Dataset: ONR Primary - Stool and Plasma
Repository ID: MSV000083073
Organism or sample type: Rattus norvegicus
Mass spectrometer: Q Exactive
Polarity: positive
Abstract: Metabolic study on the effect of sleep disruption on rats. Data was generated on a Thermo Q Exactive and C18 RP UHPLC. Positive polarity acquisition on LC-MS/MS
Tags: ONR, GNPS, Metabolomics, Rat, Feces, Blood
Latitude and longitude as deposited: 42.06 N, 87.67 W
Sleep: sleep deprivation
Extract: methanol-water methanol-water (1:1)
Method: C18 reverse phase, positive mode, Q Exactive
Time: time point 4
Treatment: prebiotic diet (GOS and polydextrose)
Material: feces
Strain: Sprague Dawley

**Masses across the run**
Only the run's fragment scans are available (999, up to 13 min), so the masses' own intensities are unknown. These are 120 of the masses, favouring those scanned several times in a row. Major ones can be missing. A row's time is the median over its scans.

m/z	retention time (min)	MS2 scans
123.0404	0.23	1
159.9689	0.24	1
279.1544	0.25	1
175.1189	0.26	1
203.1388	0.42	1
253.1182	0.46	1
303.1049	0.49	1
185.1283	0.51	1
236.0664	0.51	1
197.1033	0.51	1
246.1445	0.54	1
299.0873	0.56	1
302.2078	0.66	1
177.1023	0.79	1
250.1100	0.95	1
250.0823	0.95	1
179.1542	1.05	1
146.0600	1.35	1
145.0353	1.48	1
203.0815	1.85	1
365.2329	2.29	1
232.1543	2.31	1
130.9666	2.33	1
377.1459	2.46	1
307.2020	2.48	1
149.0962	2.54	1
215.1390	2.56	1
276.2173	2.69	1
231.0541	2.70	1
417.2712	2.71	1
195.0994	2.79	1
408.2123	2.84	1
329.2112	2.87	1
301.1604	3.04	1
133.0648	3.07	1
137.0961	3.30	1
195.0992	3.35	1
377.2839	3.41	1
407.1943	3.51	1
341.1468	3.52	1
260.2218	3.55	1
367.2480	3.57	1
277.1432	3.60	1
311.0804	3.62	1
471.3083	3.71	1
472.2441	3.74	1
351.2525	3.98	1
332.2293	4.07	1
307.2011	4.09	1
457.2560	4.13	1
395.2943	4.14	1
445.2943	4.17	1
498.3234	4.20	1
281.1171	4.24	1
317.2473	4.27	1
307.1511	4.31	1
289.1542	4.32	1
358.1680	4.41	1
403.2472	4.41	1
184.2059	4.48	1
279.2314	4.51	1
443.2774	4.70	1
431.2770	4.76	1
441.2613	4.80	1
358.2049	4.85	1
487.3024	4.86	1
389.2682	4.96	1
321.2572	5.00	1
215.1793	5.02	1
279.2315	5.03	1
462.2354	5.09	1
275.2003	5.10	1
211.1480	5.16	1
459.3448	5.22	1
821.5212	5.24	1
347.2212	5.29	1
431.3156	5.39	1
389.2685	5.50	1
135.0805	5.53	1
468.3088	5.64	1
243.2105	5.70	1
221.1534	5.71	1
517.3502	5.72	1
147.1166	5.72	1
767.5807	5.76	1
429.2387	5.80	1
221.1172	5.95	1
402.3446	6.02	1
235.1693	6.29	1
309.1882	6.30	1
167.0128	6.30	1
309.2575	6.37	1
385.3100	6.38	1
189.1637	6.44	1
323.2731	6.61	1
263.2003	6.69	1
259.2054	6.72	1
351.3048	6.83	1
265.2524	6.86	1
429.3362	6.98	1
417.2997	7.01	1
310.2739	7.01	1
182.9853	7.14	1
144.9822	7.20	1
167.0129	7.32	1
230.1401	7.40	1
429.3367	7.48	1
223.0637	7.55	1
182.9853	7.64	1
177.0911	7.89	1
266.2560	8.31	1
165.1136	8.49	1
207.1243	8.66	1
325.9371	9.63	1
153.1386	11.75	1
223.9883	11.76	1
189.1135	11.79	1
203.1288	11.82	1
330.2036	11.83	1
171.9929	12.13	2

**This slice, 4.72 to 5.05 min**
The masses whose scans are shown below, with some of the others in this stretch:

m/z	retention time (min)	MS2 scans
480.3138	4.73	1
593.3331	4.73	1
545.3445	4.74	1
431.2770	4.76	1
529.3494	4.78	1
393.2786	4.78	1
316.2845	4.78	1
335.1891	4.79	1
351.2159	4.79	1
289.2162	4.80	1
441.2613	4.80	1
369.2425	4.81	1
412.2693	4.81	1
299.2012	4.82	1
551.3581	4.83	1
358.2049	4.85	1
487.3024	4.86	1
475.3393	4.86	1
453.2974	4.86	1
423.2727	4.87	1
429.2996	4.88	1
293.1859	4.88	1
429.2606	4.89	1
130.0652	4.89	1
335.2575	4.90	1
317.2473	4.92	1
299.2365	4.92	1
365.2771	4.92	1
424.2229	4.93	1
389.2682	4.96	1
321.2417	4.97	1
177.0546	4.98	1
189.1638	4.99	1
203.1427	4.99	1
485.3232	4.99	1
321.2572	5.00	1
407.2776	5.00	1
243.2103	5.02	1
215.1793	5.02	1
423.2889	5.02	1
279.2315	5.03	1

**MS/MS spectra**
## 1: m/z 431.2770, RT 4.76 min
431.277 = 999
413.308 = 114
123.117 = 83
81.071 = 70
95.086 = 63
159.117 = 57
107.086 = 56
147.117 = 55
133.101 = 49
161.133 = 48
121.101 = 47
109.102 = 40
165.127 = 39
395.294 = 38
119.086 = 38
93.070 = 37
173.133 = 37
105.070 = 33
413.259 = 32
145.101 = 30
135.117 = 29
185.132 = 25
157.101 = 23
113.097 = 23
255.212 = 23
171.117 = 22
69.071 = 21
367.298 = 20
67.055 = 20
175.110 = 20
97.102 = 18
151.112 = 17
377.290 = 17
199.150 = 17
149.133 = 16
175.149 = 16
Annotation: Ion C24H40NaO5+, likely [M+Na]+ of C24H40O5; structure open. (p = 0.92). Class: Steroids and steroid derivatives.
Peak assignments: 431.277 C24H40NaO5+ (precursor); 185.132 C14H17+; 175.149 C13H19+; 175.110 C10H16NaO+; 173.133 C13H17+; 171.117 C13H15+; 165.127 C11H17O+; 161.133 C12H17+; 159.117 C12H15+; 157.101 C12H13+; 151.112 C10H15O+; 149.133 C11H17+; 147.117 C11H15+; 145.101 C11H13+; 135.117 C10H15+; 133.101 C10H13+; 123.117 C9H15+; 121.101 C9H13+; 119.086 C9H11+; 113.097 C7H13O+; 109.102 C8H13+; 107.086 C8H11+; 105.070 C8H9+; 97.102 C7H13+; 95.086 C7H11+; 93.070 C7H9+; 81.071 C6H9+; 69.071 C5H9+; 67.055 C5H7+

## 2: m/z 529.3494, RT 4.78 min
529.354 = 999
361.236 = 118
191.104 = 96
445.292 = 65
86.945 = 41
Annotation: Tentative composition C30H50NaO6+. (p = 0.85).
Peak assignments: 529.354 C30H50NaO6+ (precursor); 445.292 C25H42NaO5+; 361.236 C20H34NaO4+; 191.104 C10H16NaO2+

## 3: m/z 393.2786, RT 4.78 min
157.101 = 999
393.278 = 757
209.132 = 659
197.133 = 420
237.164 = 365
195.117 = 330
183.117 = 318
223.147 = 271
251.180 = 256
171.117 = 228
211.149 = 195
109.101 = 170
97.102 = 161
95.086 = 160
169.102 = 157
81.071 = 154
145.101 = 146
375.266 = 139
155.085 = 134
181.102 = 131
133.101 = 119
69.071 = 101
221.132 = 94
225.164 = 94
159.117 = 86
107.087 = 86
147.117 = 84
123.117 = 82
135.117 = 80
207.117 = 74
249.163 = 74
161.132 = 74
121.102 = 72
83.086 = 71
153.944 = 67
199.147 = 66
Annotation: The ion is C27H37O2+. (p = 0.99).
Peak assignments: 393.278 C27H37O2+ (precursor); 251.180 C19H23+; 237.164 C18H21+; 225.164 C17H21+; 221.132 C17H17+; 211.149 C16H19+; 209.132 C16H17+; 207.117 C16H15+; 197.133 C15H17+; 195.117 C15H15+; 183.117 C14H15+; 181.102 C14H13+; 171.117 C13H15+; 169.102 C13H13+; 161.132 C12H17+; 159.117 C12H15+; 157.101 C12H13+; 155.085 C12H11+; 147.117 C11H15+; 145.101 C11H13+; 135.117 C10H15+; 133.101 C10H13+; 123.117 C9H15+; 121.102 C9H13+; 109.101 C8H13+; 107.087 C8H11+; 97.102 C7H13+; 95.086 C7H11+; 83.086 C6H11+; 81.071 C6H9+; 69.071 C5H9+

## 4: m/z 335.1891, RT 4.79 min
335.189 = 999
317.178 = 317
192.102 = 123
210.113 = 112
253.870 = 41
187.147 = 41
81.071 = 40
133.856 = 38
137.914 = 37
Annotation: Tentative composition C19H28ClN2O+. This scan alone may not settle the call. (p = 0.78).
Peak assignments: 335.189 C19H28ClN2O+ (precursor); 317.178 C19H26ClN2+; 81.071 C6H9+

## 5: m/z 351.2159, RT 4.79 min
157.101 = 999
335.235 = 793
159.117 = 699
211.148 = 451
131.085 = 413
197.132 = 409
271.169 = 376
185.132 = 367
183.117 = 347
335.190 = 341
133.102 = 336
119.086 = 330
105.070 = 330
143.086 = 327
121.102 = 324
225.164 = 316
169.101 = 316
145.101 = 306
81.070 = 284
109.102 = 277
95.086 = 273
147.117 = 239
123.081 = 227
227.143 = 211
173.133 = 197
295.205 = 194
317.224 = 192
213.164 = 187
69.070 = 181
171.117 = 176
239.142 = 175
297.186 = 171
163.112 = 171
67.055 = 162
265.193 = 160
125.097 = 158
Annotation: Tentative composition C20H31O5+. (p = 0.64).
Peak assignments: 297.186 C20H25O2+; 271.169 C18H23O2+; 225.164 C17H21+; 213.164 C16H21+; 185.132 C14H17+; 183.117 C14H15+; 173.133 C13H17+; 171.117 C13H15+; 169.101 C13H13+; 163.112 C11H15O+; 159.117 C12H15+; 157.101 C12H13+; 147.117 C11H15+; 145.101 C11H13+; 143.086 C11H11+; 133.102 C10H13+; 131.085 C10H11+; 125.097 C8H13O+; 123.081 C8H11O+; 121.102 C9H13+; 119.086 C9H11+; 109.102 C8H13+; 105.070 C8H9+; 95.086 C7H11+; 81.070 C6H9+; 69.070 C5H9+; 67.055 C5H7+

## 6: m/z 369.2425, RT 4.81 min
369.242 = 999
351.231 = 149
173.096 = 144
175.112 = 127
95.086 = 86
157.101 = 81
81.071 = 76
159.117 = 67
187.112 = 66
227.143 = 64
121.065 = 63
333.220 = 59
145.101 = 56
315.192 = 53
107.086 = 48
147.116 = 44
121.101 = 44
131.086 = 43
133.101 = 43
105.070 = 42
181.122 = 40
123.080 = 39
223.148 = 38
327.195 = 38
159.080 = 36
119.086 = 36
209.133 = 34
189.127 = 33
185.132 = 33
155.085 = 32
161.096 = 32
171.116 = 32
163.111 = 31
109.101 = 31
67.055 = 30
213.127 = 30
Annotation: The ion is C24H33O3+. (p = 1.00). Class: Steroids and steroid derivatives.
Peak assignments: 369.242 C24H33O3+ (precursor); 227.143 C16H19O+; 223.148 C17H19+; 213.127 C15H17O+; 209.133 C16H17+; 189.127 C13H17O+; 187.112 C13H15O+; 185.132 C14H17+; 181.122 C11H17O2+; 175.112 C12H15O+; 173.096 C12H13O+; 171.116 C13H15+; 163.111 C11H15O+; 161.096 C11H13O+; 159.117 C12H15+; 159.080 C11H11O+; 157.101 C12H13+; 155.085 C12H11+; 147.116 C11H15+; 145.101 C11H13+; 133.101 C10H13+; 131.086 C10H11+; 123.080 C8H11O+; 121.101 C9H13+; 121.065 C8H9O+; 119.086 C9H11+; 109.101 C8H13+; 107.086 C8H11+; 105.070 C8H9+; 95.086 C7H11+; 81.071 C6H9+; 67.055 C5H7+

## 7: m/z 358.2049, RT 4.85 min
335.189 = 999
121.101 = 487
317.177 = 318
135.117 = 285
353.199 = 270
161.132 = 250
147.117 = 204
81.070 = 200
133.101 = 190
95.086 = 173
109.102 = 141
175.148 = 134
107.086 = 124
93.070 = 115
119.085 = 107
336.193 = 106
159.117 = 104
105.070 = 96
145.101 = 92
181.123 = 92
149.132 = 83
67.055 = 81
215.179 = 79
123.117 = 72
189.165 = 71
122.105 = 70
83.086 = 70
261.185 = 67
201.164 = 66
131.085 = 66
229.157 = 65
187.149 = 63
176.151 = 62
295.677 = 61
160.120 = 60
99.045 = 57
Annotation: Low-mass fragments fit 161.132 C12H17+, 159.117 C12H15+, 149.132 C11H17+, 147.117 C11H15+, 135.117 C10H15+, 133.101 C10H13+, 131.085 C10H11+, 123.117 C9H15+, 121.101 C9H13+, 119.085 C9H11+, 109.102 C8H13+, 107.086 C8H11+, 105.070 C8H9+, 99.045 C5H7O2+, 95.086 C7H11+, 93.070 C7H9+, 83.086 C6H11+, 81.070 C6H9+. No formula scored well. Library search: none.

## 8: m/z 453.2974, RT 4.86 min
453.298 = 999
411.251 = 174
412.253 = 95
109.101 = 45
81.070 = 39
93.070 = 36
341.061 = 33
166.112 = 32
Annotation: Tentative composition C27H42NaO4+. This scan alone may not settle the call. (p = 0.78).
Ranked candidates for C27H42O4 [M+Na]+: C=C1C(=CC=C2CCCC3(C)C2CCC3C(C)CCC(O)C2(C)CO2)CC(O)CC1O 15%; not listed 85%
Peak assignments: 453.298 C27H42NaO4+ (precursor); 411.251 C24H36NaO4+; 109.101 C8H13+; 93.070 C7H9+; 81.070 C6H9+

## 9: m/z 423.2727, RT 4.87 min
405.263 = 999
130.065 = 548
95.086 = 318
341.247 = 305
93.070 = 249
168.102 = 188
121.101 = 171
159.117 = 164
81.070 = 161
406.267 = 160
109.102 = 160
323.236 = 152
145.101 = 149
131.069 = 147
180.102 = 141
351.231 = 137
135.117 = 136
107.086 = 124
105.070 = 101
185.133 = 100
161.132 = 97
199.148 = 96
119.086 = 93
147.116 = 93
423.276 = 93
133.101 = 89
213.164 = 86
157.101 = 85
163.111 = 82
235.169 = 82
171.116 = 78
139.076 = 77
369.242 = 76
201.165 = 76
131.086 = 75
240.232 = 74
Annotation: Ion C24H39O6+, likely [M+H]+ of C24H38O6; structure open. This scan alone may not settle the call. (p = 0.84).
Peak assignments: 423.276 C24H39O6+ (precursor); 405.263 C24H37O5+; 369.242 C24H33O3+; 341.247 C23H33O2+; 235.169 C15H23O2+; 213.164 C16H21+; 201.165 C15H21+; 199.148 C15H19+; 185.133 C14H17+; 171.116 C13H15+; 161.132 C12H17+; 159.117 C12H15+; 157.101 C12H13+; 147.116 C11H15+; 145.101 C11H13+; 139.076 C8H11O2+; 135.117 C10H15+; 133.101 C10H13+; 131.086 C10H11+; 121.101 C9H13+; 119.086 C9H11+; 109.102 C8H13+; 107.086 C8H11+; 105.070 C8H9+; 95.086 C7H11+; 93.070 C7H9+; 81.070 C6H9+

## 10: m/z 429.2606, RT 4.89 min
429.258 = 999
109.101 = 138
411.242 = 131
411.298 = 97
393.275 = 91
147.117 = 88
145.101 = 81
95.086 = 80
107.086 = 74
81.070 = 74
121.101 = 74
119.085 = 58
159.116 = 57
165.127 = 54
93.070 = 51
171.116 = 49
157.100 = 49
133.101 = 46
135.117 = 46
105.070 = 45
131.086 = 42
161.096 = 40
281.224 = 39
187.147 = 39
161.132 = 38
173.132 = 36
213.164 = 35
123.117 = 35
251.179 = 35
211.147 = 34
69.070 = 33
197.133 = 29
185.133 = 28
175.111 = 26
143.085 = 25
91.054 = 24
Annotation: Low-mass fragments fit 147.117 C11H15+, 135.117 C10H15+, 133.101 C10H13+, 131.086 C10H11+, 123.117 C9H15+, 121.101 C9H13+, 119.085 C9H11+, 109.101 C8H13+, 107.086 C8H11+, 105.070 C8H9+, 95.086 C7H11+, 93.070 C7H9+, 91.054 C7H7+, 81.070 C6H9+, 69.070 C5H9+. Possible markers: 91.054 (benzyl or tropylium). No formula scored well. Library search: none.

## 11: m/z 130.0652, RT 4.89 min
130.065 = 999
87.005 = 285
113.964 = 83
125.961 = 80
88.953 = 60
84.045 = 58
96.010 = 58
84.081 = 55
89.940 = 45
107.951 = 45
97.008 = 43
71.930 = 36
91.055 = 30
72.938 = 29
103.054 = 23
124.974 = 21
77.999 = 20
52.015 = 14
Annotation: Tentative composition C9H8N+. May be an in-source fragment.

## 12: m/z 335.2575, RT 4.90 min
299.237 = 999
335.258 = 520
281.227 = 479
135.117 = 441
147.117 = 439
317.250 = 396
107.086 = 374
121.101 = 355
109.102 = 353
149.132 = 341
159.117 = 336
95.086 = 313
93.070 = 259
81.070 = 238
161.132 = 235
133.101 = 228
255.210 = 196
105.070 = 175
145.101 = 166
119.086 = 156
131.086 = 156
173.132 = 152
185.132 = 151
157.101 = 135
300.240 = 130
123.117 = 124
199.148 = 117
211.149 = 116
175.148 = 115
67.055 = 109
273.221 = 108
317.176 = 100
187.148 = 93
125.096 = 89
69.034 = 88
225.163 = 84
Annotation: Formula C21H34O3, ion [M+H]+. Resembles 11-Keto-pregnanediol (CC12CC(=O)C3C(CCC4CC(O)CCC43C)C1CCC2C(C)O) but not peak for peak; possibly an isomer.
Peak assignments: 335.258 C21H35O3+ (precursor); 299.237 C21H31O+; 281.227 C21H29+; 255.210 C19H27+; 187.148 C14H19+; 175.148 C13H19+; 173.132 C13H17+; 161.132 C12H17+; 159.117 C12H15+; 157.101 C12H13+; 149.132 C11H17+; 147.117 C11H15+; 145.101 C11H13+; 135.117 C10H15+; 133.101 C10H13+; 131.086 C10H11+; 123.117 C9H15+; 121.101 C9H13+; 119.086 C9H11+; 109.102 C8H13+; 107.086 C8H11+; 105.070 C8H9+; 95.086 C7H11+

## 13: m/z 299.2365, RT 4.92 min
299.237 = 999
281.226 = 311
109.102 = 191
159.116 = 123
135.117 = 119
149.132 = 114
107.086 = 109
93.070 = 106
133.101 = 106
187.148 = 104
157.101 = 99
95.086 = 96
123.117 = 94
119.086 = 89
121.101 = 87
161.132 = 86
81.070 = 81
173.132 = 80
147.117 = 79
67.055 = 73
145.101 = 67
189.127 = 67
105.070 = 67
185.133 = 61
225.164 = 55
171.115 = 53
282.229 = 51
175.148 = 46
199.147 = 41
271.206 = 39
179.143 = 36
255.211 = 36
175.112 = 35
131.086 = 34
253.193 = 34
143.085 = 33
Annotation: Appears at about the same time as scan 12, and the two masses fit one molecule, C21H34O3, as [M+H]+ there and [M+H-2H2O]+ here. That would make the ion C21H31O+.
Ranked candidates: 5beta-pregnan-3,20-dione, CC(=O)C1CCC2C3CCC4CC(=O)CCC4(C)C3CCC12C as [M+H-H2O]+ 15%; C=C1CCCCC1=CC=C1CCCC2(C)C(C(C)=O)CCC12 as [M+H]+ 4%; CC(=O)C1(O)CCC2C3CCC4CCC=CC4(C)C3CCC21C as [M+H-H2O]+ 3%; not listed 78%
Peak assignments: 299.237 C21H31O+ (precursor); 271.206 C19H27O+; 255.211 C19H27+; 225.164 C17H21+; 189.127 C13H17O+; 187.148 C14H19+; 185.133 C14H17+; 179.143 C12H19O+; 175.148 C13H19+; 175.112 C12H15O+; 173.132 C13H17+; 161.132 C12H17+; 159.116 C12H15+; 157.101 C12H13+; 149.132 C11H17+; 147.117 C11H15+; 145.101 C11H13+; 143.085 C11H11+; 135.117 C10H15+; 133.101 C10H13+; 131.086 C10H11+; 123.117 C9H15+; 121.101 C9H13+; 119.086 C9H11+; 109.102 C8H13+; 107.086 C8H11+; 105.070 C8H9+; 95.086 C7H11+; 93.070 C7H9+; 81.070 C6H9+; 67.055 C5H7+

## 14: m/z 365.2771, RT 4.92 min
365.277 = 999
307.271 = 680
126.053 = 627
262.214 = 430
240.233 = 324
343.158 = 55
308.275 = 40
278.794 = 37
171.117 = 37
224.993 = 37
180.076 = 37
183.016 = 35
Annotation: The ion is C19H38N2NaO3+. (p = 0.98). Class: Carboxylic acids and derivatives.
Peak assignments: 365.277 C19H38N2NaO3+ (precursor); 262.214 C15H29NNaO+; 240.233 C15H30NO+; 171.117 C13H15+; 126.053 C4H9NNaO2+

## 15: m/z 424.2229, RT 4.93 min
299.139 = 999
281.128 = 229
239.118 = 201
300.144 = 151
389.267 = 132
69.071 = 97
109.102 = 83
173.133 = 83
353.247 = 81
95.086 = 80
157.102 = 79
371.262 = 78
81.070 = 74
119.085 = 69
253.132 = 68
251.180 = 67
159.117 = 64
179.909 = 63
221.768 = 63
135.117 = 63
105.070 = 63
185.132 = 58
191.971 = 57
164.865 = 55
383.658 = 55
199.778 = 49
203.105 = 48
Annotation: Ion C24H30N3O4+, likely [M+H]+ of C24H29N3O4; structure open.

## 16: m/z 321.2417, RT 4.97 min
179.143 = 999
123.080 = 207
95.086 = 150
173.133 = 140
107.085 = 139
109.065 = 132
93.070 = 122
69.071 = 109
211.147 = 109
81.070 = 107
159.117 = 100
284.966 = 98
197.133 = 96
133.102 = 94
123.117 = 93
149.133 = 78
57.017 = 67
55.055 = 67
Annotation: Formula candidates: C20H33O3+ 0.52. If C20H33O3+: fragment formulas: 179.143 C12H19O+, 173.133 C13H17+, 159.117 C12H15+, 149.133 C11H17+, 133.102 C10H13+, 123.117 C9H15+, 123.080 C8H11O+, 109.065 C7H9O+, 107.085 C8H11+, 95.086 C7H11+, 93.070 C7H9+, 81.070 C6H9+, 69.071 C5H9+, 55.055 C4H7+. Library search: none. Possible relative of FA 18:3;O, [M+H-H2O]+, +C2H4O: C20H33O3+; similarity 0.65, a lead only.

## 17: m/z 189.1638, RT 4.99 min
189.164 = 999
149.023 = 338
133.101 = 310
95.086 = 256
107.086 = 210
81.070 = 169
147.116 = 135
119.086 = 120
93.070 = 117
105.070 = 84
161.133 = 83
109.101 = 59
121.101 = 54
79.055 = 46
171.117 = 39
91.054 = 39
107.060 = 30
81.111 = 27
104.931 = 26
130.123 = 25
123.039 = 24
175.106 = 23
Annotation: The ion is C14H21+. (p = 1.00).
Peak assignments: 189.164 C14H21+ (precursor); 161.133 C12H17+; 147.116 C11H15+; 133.101 C10H13+; 121.101 C9H13+; 119.086 C9H11+; 109.101 C8H13+; 107.086 C8H11+; 105.070 C8H9+; 95.086 C7H11+; 93.070 C7H9+; 91.054 C7H7+; 81.070 C6H9+; 79.055 C6H7+

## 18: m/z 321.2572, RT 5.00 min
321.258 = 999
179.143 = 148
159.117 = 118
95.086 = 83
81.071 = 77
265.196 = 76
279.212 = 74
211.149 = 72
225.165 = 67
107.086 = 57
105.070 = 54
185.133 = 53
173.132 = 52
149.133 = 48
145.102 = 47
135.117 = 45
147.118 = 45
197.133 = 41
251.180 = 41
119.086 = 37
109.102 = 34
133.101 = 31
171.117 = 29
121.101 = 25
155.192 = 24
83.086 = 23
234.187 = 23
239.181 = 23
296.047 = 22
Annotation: Ion C24H33+, likely [M+H-2H2O]+ of C24H36O2; structure open. (p = 0.73).
Ranked candidates for C24H36O2 [M+H-2H2O]+: CC12CCC(O)CC1=CC(O)C1C2CCC2(C)C(C3=CCCC3)CCC12 29%; CC#CC(C)(O)C1CCC2C3CC=C4CC(O)CCC4(C)C3CCC21C 6%; C=CCC1(O)CC2C3CC=C4CC(O)CCC4(C)C3CCC2(C)C1=CC 4%; not listed 61%
Peak assignments: 321.258 C24H33+ (precursor); 279.212 C21H27+; 265.196 C20H25+; 251.180 C19H23+; 239.181 C18H23+; 225.165 C17H21+; 211.149 C16H19+; 197.133 C15H17+; 185.133 C14H17+; 173.132 C13H17+; 171.117 C13H15+; 159.117 C12H15+; 149.133 C11H17+; 147.118 C11H15+; 145.102 C11H13+; 135.117 C10H15+; 133.101 C10H13+; 121.101 C9H13+; 119.086 C9H11+; 109.102 C8H13+; 107.086 C8H11+; 105.070 C8H9+; 95.086 C7H11+; 83.086 C6H11+; 81.071 C6H9+

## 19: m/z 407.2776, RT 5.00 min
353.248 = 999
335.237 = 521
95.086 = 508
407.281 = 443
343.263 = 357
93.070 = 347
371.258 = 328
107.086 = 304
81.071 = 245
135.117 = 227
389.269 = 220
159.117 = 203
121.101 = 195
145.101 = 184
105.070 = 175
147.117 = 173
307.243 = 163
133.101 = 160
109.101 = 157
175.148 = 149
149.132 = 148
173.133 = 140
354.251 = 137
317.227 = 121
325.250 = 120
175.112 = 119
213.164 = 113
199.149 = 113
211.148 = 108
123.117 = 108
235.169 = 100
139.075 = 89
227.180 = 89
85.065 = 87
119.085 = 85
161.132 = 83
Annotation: Tentative composition C24H39O5+. (p = 0.85). Class: Steroids and steroid derivatives.
Peak assignments: 407.281 C24H39O5+ (precursor); 389.269 C24H37O4+; 371.258 C24H35O3+; 353.248 C24H33O2+; 343.263 C23H35O2+; 335.237 C24H31O+; 317.227 C24H29+; 307.243 C23H31+; 235.169 C15H23O2+; 227.180 C17H23+; 213.164 C16H21+; 211.148 C16H19+; 199.149 C15H19+; 175.148 C13H19+; 175.112 C12H15O+; 173.133 C13H17+; 161.132 C12H17+; 159.117 C12H15+; 149.132 C11H17+; 147.117 C11H15+; 145.101 C11H13+; 139.075 C8H11O2+; 135.117 C10H15+; 133.101 C10H13+; 123.117 C9H15+; 121.101 C9H13+; 119.085 C9H11+; 109.101 C8H13+; 107.086 C8H11+; 105.070 C8H9+; 95.086 C7H11+; 93.070 C7H9+; 85.065 C5H9O+; 81.071 C6H9+

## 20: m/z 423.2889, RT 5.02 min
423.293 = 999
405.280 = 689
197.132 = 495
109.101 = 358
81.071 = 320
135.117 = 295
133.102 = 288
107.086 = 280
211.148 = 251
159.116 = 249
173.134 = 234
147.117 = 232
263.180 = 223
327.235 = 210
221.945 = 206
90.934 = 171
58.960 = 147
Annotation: The ion is C28H39O3+. (p = 0.97). Class: Steroids and steroid derivatives.
Ranked candidates: CC(CCC(=O)OCC=CCO)C1CCC2C3C(=O)CC4CC(=O)CCC4(C)C3CCC12C as [M+H-2H2O]+ 9%; C=C1C(=CC=C2CCCC3(C)C2CCC3C(C)CC2OC(=O)C(=C)C2C)CC(O)CC1O as [M+H-H2O]+ 6%; C=C1CC(CC(C)C2CCC3C(=CC=C4CC(O)C(C)C(O)C4=C)CCCC32C)OC1=O as [M+H-H2O]+ 5%; not listed 80%
Peak assignments: 423.293 C28H39O3+ (precursor); 405.280 C28H37O2+; 263.180 C20H23+; 211.148 C16H19+; 197.132 C15H17+; 159.116 C12H15+; 147.117 C11H15+; 135.117 C10H15+; 133.102 C10H13+; 109.101 C8H13+; 107.086 C8H11+; 81.071 C6H9+

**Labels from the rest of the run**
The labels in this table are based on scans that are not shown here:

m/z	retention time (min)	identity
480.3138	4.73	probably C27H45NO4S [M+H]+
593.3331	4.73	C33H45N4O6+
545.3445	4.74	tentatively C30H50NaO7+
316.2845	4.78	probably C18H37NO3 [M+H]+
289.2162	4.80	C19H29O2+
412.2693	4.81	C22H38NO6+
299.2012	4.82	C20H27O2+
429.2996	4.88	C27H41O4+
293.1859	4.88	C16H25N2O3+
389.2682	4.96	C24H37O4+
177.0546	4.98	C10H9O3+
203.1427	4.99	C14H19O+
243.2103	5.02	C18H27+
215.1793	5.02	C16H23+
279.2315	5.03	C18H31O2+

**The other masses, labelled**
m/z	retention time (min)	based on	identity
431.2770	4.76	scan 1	probably C24H40O5 [M+Na]+
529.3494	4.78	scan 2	tentatively C30H50NaO6+
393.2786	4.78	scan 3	C27H37O2+
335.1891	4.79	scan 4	tentatively C19H28ClN2O+
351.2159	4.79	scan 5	tentatively C20H31O5+
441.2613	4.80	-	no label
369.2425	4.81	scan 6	C24H33O3+
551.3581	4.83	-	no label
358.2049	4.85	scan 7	no label
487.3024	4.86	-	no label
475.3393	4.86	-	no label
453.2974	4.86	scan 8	tentatively C27H42NaO4+
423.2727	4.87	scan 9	probably C24H38O6 [M+H]+
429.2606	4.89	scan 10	no label
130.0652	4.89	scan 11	tentatively C9H8N+
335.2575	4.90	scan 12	tentatively 11-Keto-pregnanediol or an isomer, C21H34O3 [M+H]+
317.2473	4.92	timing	probably [M+H-H2O]+ of the molecule that gives 335.2575 (tentatively 11-Keto-pregnanediol or an isomer)
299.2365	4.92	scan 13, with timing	probably [M+H-2H2O]+ of the molecule that gives 335.2575 (tentatively 11-Keto-pregnanediol or an isomer)
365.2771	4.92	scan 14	C19H38N2NaO3+
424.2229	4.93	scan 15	probably C24H29N3O4 [M+H]+
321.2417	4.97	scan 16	no label
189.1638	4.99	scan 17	C14H21+
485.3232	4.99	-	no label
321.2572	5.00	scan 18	probably C24H36O2 [M+H-2H2O]+
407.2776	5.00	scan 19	tentatively C24H39O5+
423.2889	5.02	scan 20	C28H39O3+

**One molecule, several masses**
- At 4.90 min, 3 masses probably come from one molecule, tentatively 11-Keto-pregnanediol or an isomer (C21H34O3): 335.2575 [M+H]+, 317.2473 [M+H-H2O]+ and 299.2365 [M+H-2H2O]+.